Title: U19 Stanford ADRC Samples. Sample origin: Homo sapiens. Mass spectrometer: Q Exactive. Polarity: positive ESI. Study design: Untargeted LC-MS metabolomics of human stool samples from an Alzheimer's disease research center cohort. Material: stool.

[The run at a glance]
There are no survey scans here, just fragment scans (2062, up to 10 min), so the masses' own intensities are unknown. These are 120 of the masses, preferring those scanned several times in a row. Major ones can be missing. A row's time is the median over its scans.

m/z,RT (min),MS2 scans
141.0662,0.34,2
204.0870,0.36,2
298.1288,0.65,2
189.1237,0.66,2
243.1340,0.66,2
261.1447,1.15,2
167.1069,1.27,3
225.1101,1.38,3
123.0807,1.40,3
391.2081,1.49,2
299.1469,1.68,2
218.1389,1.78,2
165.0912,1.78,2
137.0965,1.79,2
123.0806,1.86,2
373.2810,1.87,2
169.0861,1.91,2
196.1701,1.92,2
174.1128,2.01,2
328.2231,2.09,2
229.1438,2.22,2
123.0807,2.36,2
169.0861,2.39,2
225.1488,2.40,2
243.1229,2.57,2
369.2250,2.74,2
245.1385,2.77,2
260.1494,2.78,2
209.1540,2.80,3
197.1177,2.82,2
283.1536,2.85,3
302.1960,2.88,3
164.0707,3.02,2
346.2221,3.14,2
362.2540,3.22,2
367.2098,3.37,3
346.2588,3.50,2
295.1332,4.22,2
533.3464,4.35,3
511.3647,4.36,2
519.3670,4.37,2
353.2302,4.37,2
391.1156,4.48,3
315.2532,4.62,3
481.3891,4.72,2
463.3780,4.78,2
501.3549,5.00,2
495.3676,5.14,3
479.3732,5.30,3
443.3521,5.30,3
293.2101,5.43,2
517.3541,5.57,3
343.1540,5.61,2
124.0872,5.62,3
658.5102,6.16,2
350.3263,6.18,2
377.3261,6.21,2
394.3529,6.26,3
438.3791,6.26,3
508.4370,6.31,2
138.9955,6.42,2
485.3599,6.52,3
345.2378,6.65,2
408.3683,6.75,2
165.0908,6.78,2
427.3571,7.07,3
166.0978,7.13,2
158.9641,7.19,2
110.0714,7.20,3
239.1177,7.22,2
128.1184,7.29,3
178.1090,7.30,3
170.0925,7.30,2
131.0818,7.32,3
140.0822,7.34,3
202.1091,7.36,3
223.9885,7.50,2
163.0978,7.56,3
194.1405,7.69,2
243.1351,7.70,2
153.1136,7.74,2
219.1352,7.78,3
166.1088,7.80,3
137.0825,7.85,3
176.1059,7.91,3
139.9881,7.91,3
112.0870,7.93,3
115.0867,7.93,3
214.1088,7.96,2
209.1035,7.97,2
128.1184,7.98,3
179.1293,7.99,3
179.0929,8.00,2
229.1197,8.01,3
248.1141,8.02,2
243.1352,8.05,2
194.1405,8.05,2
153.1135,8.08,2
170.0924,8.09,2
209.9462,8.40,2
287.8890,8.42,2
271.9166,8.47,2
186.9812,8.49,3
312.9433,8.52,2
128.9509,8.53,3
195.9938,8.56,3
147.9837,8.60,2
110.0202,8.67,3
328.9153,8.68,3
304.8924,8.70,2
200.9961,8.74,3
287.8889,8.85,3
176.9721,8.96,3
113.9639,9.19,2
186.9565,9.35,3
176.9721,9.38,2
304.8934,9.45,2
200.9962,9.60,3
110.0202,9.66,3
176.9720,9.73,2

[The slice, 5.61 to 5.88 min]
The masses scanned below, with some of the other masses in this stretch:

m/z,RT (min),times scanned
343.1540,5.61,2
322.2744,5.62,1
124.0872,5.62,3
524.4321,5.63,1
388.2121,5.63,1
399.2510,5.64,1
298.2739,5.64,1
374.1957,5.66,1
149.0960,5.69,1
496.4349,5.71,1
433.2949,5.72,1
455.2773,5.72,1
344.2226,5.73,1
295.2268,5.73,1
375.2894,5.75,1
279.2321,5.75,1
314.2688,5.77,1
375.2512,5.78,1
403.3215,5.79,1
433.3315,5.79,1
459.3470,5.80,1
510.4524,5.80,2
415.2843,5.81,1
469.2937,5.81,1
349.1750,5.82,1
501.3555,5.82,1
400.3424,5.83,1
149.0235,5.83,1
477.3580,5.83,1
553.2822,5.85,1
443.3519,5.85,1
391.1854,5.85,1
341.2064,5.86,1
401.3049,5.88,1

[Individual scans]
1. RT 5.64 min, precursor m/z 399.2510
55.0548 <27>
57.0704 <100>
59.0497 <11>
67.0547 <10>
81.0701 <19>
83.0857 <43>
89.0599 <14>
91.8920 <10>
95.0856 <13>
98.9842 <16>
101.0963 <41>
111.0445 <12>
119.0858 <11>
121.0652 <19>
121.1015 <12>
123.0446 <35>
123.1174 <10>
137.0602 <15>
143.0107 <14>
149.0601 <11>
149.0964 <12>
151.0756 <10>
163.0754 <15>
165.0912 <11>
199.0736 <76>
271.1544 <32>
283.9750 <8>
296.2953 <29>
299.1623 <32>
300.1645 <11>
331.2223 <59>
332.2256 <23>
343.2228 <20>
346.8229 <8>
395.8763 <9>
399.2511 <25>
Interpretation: Tentatively Tri(butoxyethyl)phosphate, CCCCOCCOP(=O)(OCCOCCCC)OCCOCCCC (C18H39O7P, [M+H]+). Estimated probability 0.58. Class: Organic phosphoric acids and derivatives.
Structure candidates for C18H39O7P [M+H]+, most likely first:
Tri(butoxyethyl)phosphate, CCCCOCCOP(=O)(OCCOCCCC)OCCOCCCC, p=0.58
tris[2-(2-methylpropoxy)ethyl] phosphate, CC(C)COCCOP(=O)(OCCOCC(C)C)OCCOCC(C)C, p=0.05
other, p=0.37
Peak assignments:
55.0548: C4H7+
57.0704: C4H9+
59.0497: C3H7O+
67.0547: C5H7+
81.0701: C6H9+
83.0857: C6H11+
89.0599: C4H9O2+
95.0856: C7H11+
98.9842: H4O4P+
101.0963: C6H13O+
111.0445: C6H7O2+
119.0858: C9H11+
121.0652: C8H9O+
121.1015: C9H13+
123.0446: C7H7O2+
123.1174: C9H15+
137.0602: C8H9O2+
143.0107: C2H8O5P+
149.0601: C9H9O2+
149.0964: C10H13O+
151.0756: C9H11O2+
163.0754: C10H11O2+
165.0912: C10H13O2+
199.0736: C6H16O5P+
299.1623: C12H28O6P+
399.2511: C18H40O7P+ precursor

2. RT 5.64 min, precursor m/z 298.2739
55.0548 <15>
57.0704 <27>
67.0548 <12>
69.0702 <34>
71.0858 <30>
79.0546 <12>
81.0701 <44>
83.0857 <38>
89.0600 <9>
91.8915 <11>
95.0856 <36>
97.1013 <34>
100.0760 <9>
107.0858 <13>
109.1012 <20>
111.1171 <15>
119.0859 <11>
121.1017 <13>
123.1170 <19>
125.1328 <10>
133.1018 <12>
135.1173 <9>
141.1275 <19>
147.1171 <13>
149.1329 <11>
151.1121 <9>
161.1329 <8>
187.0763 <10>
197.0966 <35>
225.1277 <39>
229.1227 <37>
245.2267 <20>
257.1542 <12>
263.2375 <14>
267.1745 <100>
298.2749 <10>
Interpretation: C18H36NO2+; most likely C18H32O2 as [M+NH4]+. No structure assigned. Estimated probability 0.84.
Peak assignments:
55.0548: C4H7+
57.0704: C4H9+
67.0548: C5H7+
69.0702: C5H9+
71.0858: C5H11+
79.0546: C6H7+
81.0701: C6H9+
83.0857: C6H11+
95.0856: C7H11+
97.1013: C7H13+
107.0858: C8H11+
109.1012: C8H13+
111.1171: C8H15+
119.0859: C9H11+
121.1017: C9H13+
123.1170: C9H15+
125.1328: C9H17+
133.1018: C10H13+
135.1173: C10H15+
141.1275: C9H17O+
147.1171: C11H15+
149.1329: C11H17+
151.1121: C10H15O+
161.1329: C12H17+
245.2267: C18H29+
263.2375: C18H31O+
298.2749: C18H36NO2+ precursor

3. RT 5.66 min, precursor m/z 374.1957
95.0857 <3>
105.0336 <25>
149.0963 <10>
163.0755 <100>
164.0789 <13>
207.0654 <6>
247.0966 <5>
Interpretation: C21H28NO5+; most likely C21H24O5 as [M+NH4]+. No structure assigned. Estimated probability 0.87. Class: Benzene and substituted derivatives.
Structure candidates for C21H24O5 [M+NH4]+, most likely first:
CC(COC(C)C(C)OC(=O)c1ccccc1)OC(=O)c1ccccc1 (in silico), p=0.16
other, p=0.84
Peak assignments:
105.0336: C7H5O+
149.0963: C10H13O+
163.0755: C10H11O2+
207.0654: C11H11O4+
247.0966: C14H15O4+

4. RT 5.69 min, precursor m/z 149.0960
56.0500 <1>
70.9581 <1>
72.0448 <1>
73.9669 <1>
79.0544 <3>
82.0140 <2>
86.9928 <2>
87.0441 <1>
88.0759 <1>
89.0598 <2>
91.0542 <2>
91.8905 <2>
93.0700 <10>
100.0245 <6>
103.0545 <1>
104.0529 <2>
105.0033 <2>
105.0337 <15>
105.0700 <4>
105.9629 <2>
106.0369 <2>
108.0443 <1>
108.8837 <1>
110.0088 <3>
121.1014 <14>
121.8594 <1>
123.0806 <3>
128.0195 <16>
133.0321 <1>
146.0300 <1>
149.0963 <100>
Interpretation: Composition C10H13O+; not identified further. Estimated probability 0.91.
Structure candidates, most likely first:
Mesitaldehyde, Cc1cc(C)c(C=O)c(C)c1 as [M+H]+, p=0.14
durohydroquinone, Cc1c(C)c(O)c(C)c(C)c1O as [M+H-H2O]+, p=0.04
2,4,5-trimethylbenzaldehyde, Cc1cc(C)c(C=O)cc1C as [M+H]+, p=0.04
other, p=0.78
Peak assignments:
79.0544: C6H7+
91.0542: C7H7+
93.0700: C7H9+
103.0545: C8H7+
105.0337: C7H5O+
105.0700: C8H9+
121.1014: C9H13+
123.0806: C8H11O+
149.0963: C10H13O+ precursor

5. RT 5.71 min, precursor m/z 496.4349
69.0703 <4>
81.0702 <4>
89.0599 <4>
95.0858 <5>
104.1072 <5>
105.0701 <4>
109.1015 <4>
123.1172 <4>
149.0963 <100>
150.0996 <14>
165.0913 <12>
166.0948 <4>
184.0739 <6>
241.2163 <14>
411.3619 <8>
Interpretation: By mass alone: 165.0913 C10H13O2+, 149.0963 C10H13O+, 104.1072 C5H14NO+. Candidate ion formulas, none certain: C30H58NO4+, score 0.23.

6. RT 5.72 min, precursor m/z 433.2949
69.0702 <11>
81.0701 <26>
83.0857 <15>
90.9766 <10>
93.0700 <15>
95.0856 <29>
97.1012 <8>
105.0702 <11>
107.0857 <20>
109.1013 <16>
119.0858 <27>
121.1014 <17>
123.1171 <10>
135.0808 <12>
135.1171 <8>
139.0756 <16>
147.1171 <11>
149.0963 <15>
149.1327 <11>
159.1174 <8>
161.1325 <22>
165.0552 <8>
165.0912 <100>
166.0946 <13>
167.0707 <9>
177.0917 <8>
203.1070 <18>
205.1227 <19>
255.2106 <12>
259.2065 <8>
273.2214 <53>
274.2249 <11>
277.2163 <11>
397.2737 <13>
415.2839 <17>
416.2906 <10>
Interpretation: Composition C26H41O5+; not identified further. Estimated probability 0.99.
Peak assignments:
69.0702: C5H9+
81.0701: C6H9+
83.0857: C6H11+
93.0700: C7H9+
95.0856: C7H11+
97.1012: C7H13+
105.0702: C8H9+
107.0857: C8H11+
109.1013: C8H13+
119.0858: C9H11+
121.1014: C9H13+
123.1171: C9H15+
135.0808: C9H11O+
135.1171: C10H15+
139.0756: C8H11O2+
147.1171: C11H15+
149.0963: C10H13O+
149.1327: C11H17+
159.1174: C12H15+
161.1325: C12H17+
165.0552: C9H9O3+
165.0912: C10H13O2+
167.0707: C9H11O3+
177.0917: C11H13O2+
203.1070: C13H15O2+
205.1227: C13H17O2+
255.2106: C19H27+
259.2065: C18H27O+
273.2214: C19H29O+
277.2163: C18H29O2+
397.2737: C26H37O3+
415.2839: C26H39O4+

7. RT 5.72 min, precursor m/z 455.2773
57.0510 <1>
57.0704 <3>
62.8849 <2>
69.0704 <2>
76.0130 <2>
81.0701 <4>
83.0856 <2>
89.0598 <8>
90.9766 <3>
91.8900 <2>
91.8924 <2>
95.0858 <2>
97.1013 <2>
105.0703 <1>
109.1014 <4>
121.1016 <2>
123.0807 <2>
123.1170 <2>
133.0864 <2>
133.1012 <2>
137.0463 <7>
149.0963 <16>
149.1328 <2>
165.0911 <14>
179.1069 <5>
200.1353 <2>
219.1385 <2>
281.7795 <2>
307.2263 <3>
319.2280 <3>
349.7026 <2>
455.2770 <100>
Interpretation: Composition C26H40NaO5+; not identified further. Another ion of the same compound would help confirm this. Estimated probability 0.98.
Peak assignments:
57.0704: C4H9+
69.0704: C5H9+
81.0701: C6H9+
83.0856: C6H11+
95.0858: C7H11+
97.1013: C7H13+
105.0703: C8H9+
109.1014: C8H13+
121.1016: C9H13+
123.0807: C8H11O+
123.1170: C9H15+
133.1012: C10H13+
149.0963: C10H13O+
149.1328: C11H17+
165.0911: C10H13O2+
179.1069: C11H15O2+
219.1385: C14H19O2+
307.2263: C19H31O3+
319.2280: C20H31O3+
455.2770: C26H40NaO5+ precursor

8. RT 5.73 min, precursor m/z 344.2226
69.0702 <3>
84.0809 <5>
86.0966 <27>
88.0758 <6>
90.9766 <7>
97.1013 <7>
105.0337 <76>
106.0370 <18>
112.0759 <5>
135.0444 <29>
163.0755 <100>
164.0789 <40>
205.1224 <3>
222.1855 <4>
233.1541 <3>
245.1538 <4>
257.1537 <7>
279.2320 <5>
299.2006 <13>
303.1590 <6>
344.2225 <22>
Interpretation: Tentatively Piperolein B, O=C(CCCCCCC=Cc1ccc2c(c1)OCO2)N1CCCCC1 (C21H29NO3, [M+H]+). Estimated probability 0.51. Class: Benzodioxoles. A better scan would help confirm this.
Structure candidates for C21H29NO3 [M+H]+, most likely first:
Piperolein B, O=C(CCCCCCC=Cc1ccc2c(c1)OCO2)N1CCCCC1, p=0.51
other, p=0.49
Peak assignments:
84.0809: C5H10N+
86.0966: C5H12N+
88.0758: C4H10NO+
97.1013: C7H13+
105.0337: C7H5O+
112.0759: C6H10NO+
135.0444: C8H7O2+
163.0755: C10H11O2+
257.1537: C17H21O2+
299.2006: C20H27O2+
344.2225: C21H30NO3+ precursor

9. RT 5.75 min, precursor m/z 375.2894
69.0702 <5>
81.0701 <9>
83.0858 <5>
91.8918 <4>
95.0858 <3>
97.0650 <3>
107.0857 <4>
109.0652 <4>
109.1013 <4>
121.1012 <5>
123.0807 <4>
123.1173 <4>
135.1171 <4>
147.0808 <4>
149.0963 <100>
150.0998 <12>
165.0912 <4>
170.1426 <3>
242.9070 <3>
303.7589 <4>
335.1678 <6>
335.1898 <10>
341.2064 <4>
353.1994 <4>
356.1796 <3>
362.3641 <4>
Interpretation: C24H39O3+; most likely C24H38O3 as [M+H]+. No structure assigned. Estimated probability 0.77.
Structure candidates for C24H38O3 [M+H]+, most likely first:
CCC=CCC=CCC=CCC=CCC=CCCCCOC(CC)C(=O)O, p=0.25
other, p=0.75
Peak assignments:
69.0702: C5H9+
81.0701: C6H9+
83.0858: C6H11+
109.0652: C7H9O+
109.1013: C8H13+
121.1012: C9H13+
123.1173: C9H15+
135.1171: C10H15+
147.0808: C10H11O+
149.0963: C10H13O+
165.0912: C10H13O2+

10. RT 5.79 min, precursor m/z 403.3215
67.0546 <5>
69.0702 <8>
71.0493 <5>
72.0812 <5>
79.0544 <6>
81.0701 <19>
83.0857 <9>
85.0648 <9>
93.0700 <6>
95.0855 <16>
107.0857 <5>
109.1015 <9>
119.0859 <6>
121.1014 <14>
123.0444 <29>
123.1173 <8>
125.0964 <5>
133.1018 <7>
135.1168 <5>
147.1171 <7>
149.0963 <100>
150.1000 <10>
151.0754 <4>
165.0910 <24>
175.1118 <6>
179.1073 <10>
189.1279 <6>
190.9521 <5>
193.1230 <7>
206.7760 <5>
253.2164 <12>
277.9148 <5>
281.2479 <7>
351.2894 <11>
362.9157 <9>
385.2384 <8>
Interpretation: Best ion formula, uncertain: C26H43O3+. Estimated probability 0.59.
Peak assignments:
67.0546: C5H7+
69.0702: C5H9+
71.0493: C4H7O+
79.0544: C6H7+
81.0701: C6H9+
83.0857: C6H11+
85.0648: C5H9O+
93.0700: C7H9+
95.0855: C7H11+
107.0857: C8H11+
109.1015: C8H13+
119.0859: C9H11+
121.1014: C9H13+
123.0444: C7H7O2+
123.1173: C9H15+
125.0964: C8H13O+
133.1018: C10H13+
135.1168: C10H15+
147.1171: C11H15+
149.0963: C10H13O+
151.0754: C9H11O2+
165.0910: C10H13O2+
175.1118: C12H15O+
179.1073: C11H15O2+
189.1279: C13H17O+
193.1230: C12H17O2+
253.2164: C16H29O2+
281.2479: C18H33O2+
351.2894: C22H39O3+

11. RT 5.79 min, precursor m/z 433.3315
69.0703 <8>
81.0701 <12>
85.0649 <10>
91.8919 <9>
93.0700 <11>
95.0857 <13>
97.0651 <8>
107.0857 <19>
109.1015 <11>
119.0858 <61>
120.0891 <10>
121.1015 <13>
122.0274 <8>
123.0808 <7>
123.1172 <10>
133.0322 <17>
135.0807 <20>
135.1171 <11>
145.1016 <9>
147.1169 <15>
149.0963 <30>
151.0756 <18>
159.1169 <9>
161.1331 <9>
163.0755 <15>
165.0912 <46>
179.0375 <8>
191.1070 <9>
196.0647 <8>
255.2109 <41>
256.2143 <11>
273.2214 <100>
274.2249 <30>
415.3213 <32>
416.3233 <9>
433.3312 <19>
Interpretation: Composition C27H45O4+; not identified further. Estimated probability 1.00.
Peak assignments:
69.0703: C5H9+
81.0701: C6H9+
85.0649: C5H9O+
93.0700: C7H9+
95.0857: C7H11+
97.0651: C6H9O+
107.0857: C8H11+
109.1015: C8H13+
119.0858: C9H11+
121.1015: C9H13+
123.0808: C8H11O+
123.1172: C9H15+
135.0807: C9H11O+
135.1171: C10H15+
145.1016: C11H13+
147.1169: C11H15+
149.0963: C10H13O+
151.0756: C9H11O2+
159.1169: C12H15+
161.1331: C12H17+
163.0755: C10H11O2+
165.0912: C10H13O2+
191.1070: C12H15O2+
255.2109: C19H27+
273.2214: C19H29O+
415.3213: C27H43O3+
433.3312: C27H45O4+ precursor

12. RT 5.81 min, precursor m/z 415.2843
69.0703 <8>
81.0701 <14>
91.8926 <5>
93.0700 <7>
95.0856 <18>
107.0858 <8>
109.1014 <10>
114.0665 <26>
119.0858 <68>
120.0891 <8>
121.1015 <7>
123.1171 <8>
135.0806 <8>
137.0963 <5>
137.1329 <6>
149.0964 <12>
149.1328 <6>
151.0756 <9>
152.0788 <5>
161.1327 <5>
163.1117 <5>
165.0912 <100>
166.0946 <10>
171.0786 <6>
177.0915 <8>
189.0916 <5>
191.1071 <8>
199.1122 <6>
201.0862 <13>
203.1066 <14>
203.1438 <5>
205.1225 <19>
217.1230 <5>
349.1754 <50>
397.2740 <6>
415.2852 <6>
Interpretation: Tentatively 11'-Carboxy-alpha-tocotrienol, CC(=CCCC1(C)CCc2c(C)c(O)c(C)c(C)c2O1)CCC=C(C)CCC(=O)O (C26H38O4, [M+H]+). Estimated probability 0.62.
Structure candidates for C26H38O4 [M+H]+, most likely first:
11'-Carboxy-alpha-tocotrienol, CC(=CCCC1(C)CCc2c(C)c(O)c(C)c(C)c2O1)CCC=C(C)CCC(=O)O, p=0.62
other, p=0.38
Peak assignments:
69.0703: C5H9+
81.0701: C6H9+
93.0700: C7H9+
95.0856: C7H11+
107.0858: C8H11+
109.1014: C8H13+
119.0858: C9H11+
121.1015: C9H13+
123.1171: C9H15+
135.0806: C9H11O+
137.0963: C9H13O+
137.1329: C10H17+
149.0964: C10H13O+
149.1328: C11H17+
151.0756: C9H11O2+
161.1327: C12H17+
163.1117: C11H15O+
165.0912: C10H13O2+
177.0915: C11H13O2+
189.0916: C12H13O2+
191.1071: C12H15O2+
199.1122: C14H15O+
203.1066: C13H15O2+
203.1438: C14H19O+
205.1225: C13H17O2+
217.1230: C14H17O2+
397.2740: C26H37O3+
415.2852: C26H39O4+ precursor

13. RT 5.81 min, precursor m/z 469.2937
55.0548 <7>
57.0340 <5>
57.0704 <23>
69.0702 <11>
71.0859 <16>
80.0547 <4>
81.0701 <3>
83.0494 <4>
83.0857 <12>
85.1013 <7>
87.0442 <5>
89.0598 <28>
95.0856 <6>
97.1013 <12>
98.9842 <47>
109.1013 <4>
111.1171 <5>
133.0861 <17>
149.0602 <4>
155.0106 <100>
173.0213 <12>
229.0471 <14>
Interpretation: Tentatively the lipid LPG O-16:1 (C22H45O8P, [M+H]+). Estimated probability 0.57.
Peak assignments:
55.0548: C4H7+
57.0340: C3H5O+
57.0704: C4H9+
69.0702: C5H9+
71.0859: C5H11+
83.0857: C6H11+
85.1013: C6H13+
87.0442: C4H7O2+
89.0598: C4H9O2+
95.0856: C7H11+
97.1013: C7H13+
98.9842: H4O4P+
111.1171: C8H15+
133.0861: C6H13O3+
149.0602: C9H9O2+
155.0106: C3H8O5P+
173.0213: C3H10O6P+
229.0471: C6H14O7P+

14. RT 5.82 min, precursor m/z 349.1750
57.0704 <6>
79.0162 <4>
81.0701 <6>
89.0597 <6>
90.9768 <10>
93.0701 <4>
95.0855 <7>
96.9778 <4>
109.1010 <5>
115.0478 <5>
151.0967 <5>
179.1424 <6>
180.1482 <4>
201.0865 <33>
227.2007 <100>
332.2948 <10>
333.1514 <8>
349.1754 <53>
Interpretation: By mass alone: 95.0855 C7H11+, 89.0597 C4H9O2+, 81.0701 C6H9+, 57.0704 C4H9+.

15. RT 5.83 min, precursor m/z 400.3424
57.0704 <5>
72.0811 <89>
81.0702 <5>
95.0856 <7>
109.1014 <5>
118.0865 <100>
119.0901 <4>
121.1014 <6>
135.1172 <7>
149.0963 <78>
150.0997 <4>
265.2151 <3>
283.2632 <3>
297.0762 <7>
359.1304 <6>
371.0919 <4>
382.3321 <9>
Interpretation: Composition C23H46NO4+; not identified further. Estimated probability 1.00. Class: Carboxylic acids and derivatives.
Peak assignments:
57.0704: C4H9+
72.0811: C4H10N+
81.0702: C6H9+
95.0856: C7H11+
109.1014: C8H13+
118.0865: C5H12NO2+
121.1014: C9H13+
135.1172: C10H15+
149.0963: C10H13O+
382.3321: C23H44NO3+

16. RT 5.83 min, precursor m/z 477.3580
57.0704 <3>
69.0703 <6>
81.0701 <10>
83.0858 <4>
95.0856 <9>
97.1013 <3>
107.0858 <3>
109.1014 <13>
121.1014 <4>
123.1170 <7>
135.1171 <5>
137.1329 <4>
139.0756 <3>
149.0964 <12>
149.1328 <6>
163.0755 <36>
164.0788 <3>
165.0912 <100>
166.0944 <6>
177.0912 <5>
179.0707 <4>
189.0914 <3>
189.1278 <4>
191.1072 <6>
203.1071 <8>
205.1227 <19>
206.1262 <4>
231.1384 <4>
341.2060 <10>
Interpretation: C29H49O5+; most likely C29H48O5 as [M+H]+. No structure assigned. Estimated probability 0.84. Class: Prenol lipids.
Structure candidates for C29H48O5 [M+H]+, most likely first:
CC1=C(C)C(=O)C(CCC(C)(O)CCCC(C)CCCC(C)CCCC(C)C(=O)O)=C(C)C1=O, p=0.20
other, p=0.80
Peak assignments:
69.0703: C5H9+
81.0701: C6H9+
83.0858: C6H11+
95.0856: C7H11+
109.1014: C8H13+
121.1014: C9H13+
123.1170: C9H15+
135.1171: C10H15+
137.1329: C10H17+
149.0964: C10H13O+
149.1328: C11H17+
163.0755: C10H11O2+
165.0912: C10H13O2+
177.0912: C11H13O2+
189.1278: C13H17O+
191.1072: C12H15O2+
203.1071: C13H15O2+
205.1227: C13H17O2+
231.1384: C15H19O2+

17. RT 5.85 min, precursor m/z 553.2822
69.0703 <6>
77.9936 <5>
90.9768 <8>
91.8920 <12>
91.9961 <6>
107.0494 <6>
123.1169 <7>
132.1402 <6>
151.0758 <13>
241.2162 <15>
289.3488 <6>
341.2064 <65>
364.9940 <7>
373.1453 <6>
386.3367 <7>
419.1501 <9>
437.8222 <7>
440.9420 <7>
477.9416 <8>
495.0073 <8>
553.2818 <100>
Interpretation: By mass alone: 151.0758 C9H11O2+, 123.1169 C9H15+, 107.0494 C7H7O+, 69.0703 C5H9+.

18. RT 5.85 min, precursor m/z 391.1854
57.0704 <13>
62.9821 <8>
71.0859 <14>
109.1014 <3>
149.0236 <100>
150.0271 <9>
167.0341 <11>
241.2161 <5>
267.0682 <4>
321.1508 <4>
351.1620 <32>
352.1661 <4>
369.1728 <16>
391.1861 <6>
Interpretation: By mass alone: 71.0859 C5H11+, 57.0704 C4H9+.

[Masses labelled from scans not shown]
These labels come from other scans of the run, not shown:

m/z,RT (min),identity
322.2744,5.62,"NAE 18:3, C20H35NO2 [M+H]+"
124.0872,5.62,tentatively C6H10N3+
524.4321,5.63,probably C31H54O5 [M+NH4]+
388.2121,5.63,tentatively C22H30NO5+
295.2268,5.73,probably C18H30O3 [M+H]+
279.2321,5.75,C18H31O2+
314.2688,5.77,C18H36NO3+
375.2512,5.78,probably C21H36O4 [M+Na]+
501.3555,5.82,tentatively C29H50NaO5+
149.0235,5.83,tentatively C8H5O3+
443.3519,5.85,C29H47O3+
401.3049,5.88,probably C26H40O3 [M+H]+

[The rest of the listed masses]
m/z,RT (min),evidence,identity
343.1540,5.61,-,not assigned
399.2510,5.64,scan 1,"tentatively Tri(butoxyethyl)phosphate, C18H39O7P [M+H]+, usually a lab contaminant"
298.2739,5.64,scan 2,probably C18H32O2 [M+NH4]+
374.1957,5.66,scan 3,probably C21H24O5 [M+NH4]+
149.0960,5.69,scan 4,C10H13O+
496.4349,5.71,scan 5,not assigned
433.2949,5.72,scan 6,C26H41O5+
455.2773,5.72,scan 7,probably C26H40NaO5+
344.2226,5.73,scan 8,"tentatively Piperolein B, C21H29NO3 [M+H]+"
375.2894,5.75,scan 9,probably C24H38O3 [M+H]+
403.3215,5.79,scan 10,tentatively C26H43O3+
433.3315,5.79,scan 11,C27H45O4+
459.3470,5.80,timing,probably [M+H-H2O]+ of the molecule that gives 477.3580 (C29H48O5)
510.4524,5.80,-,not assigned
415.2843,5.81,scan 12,"tentatively 11'-Carboxy-alpha-tocotrienol, C26H38O4 [M+H]+"
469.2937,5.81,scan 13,"tentatively LPG O-16:1, C22H45O8P [M+H]+"
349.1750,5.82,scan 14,not assigned
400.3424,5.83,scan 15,C23H46NO4+
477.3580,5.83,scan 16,probably C29H48O5 [M+H]+
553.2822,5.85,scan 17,not assigned
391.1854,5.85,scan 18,not assigned
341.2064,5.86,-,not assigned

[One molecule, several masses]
- At 5.83 min, 2 masses probably come from one molecule, C29H48O5: 477.3580 [M+H]+ and 459.3470 [M+H-H2O]+.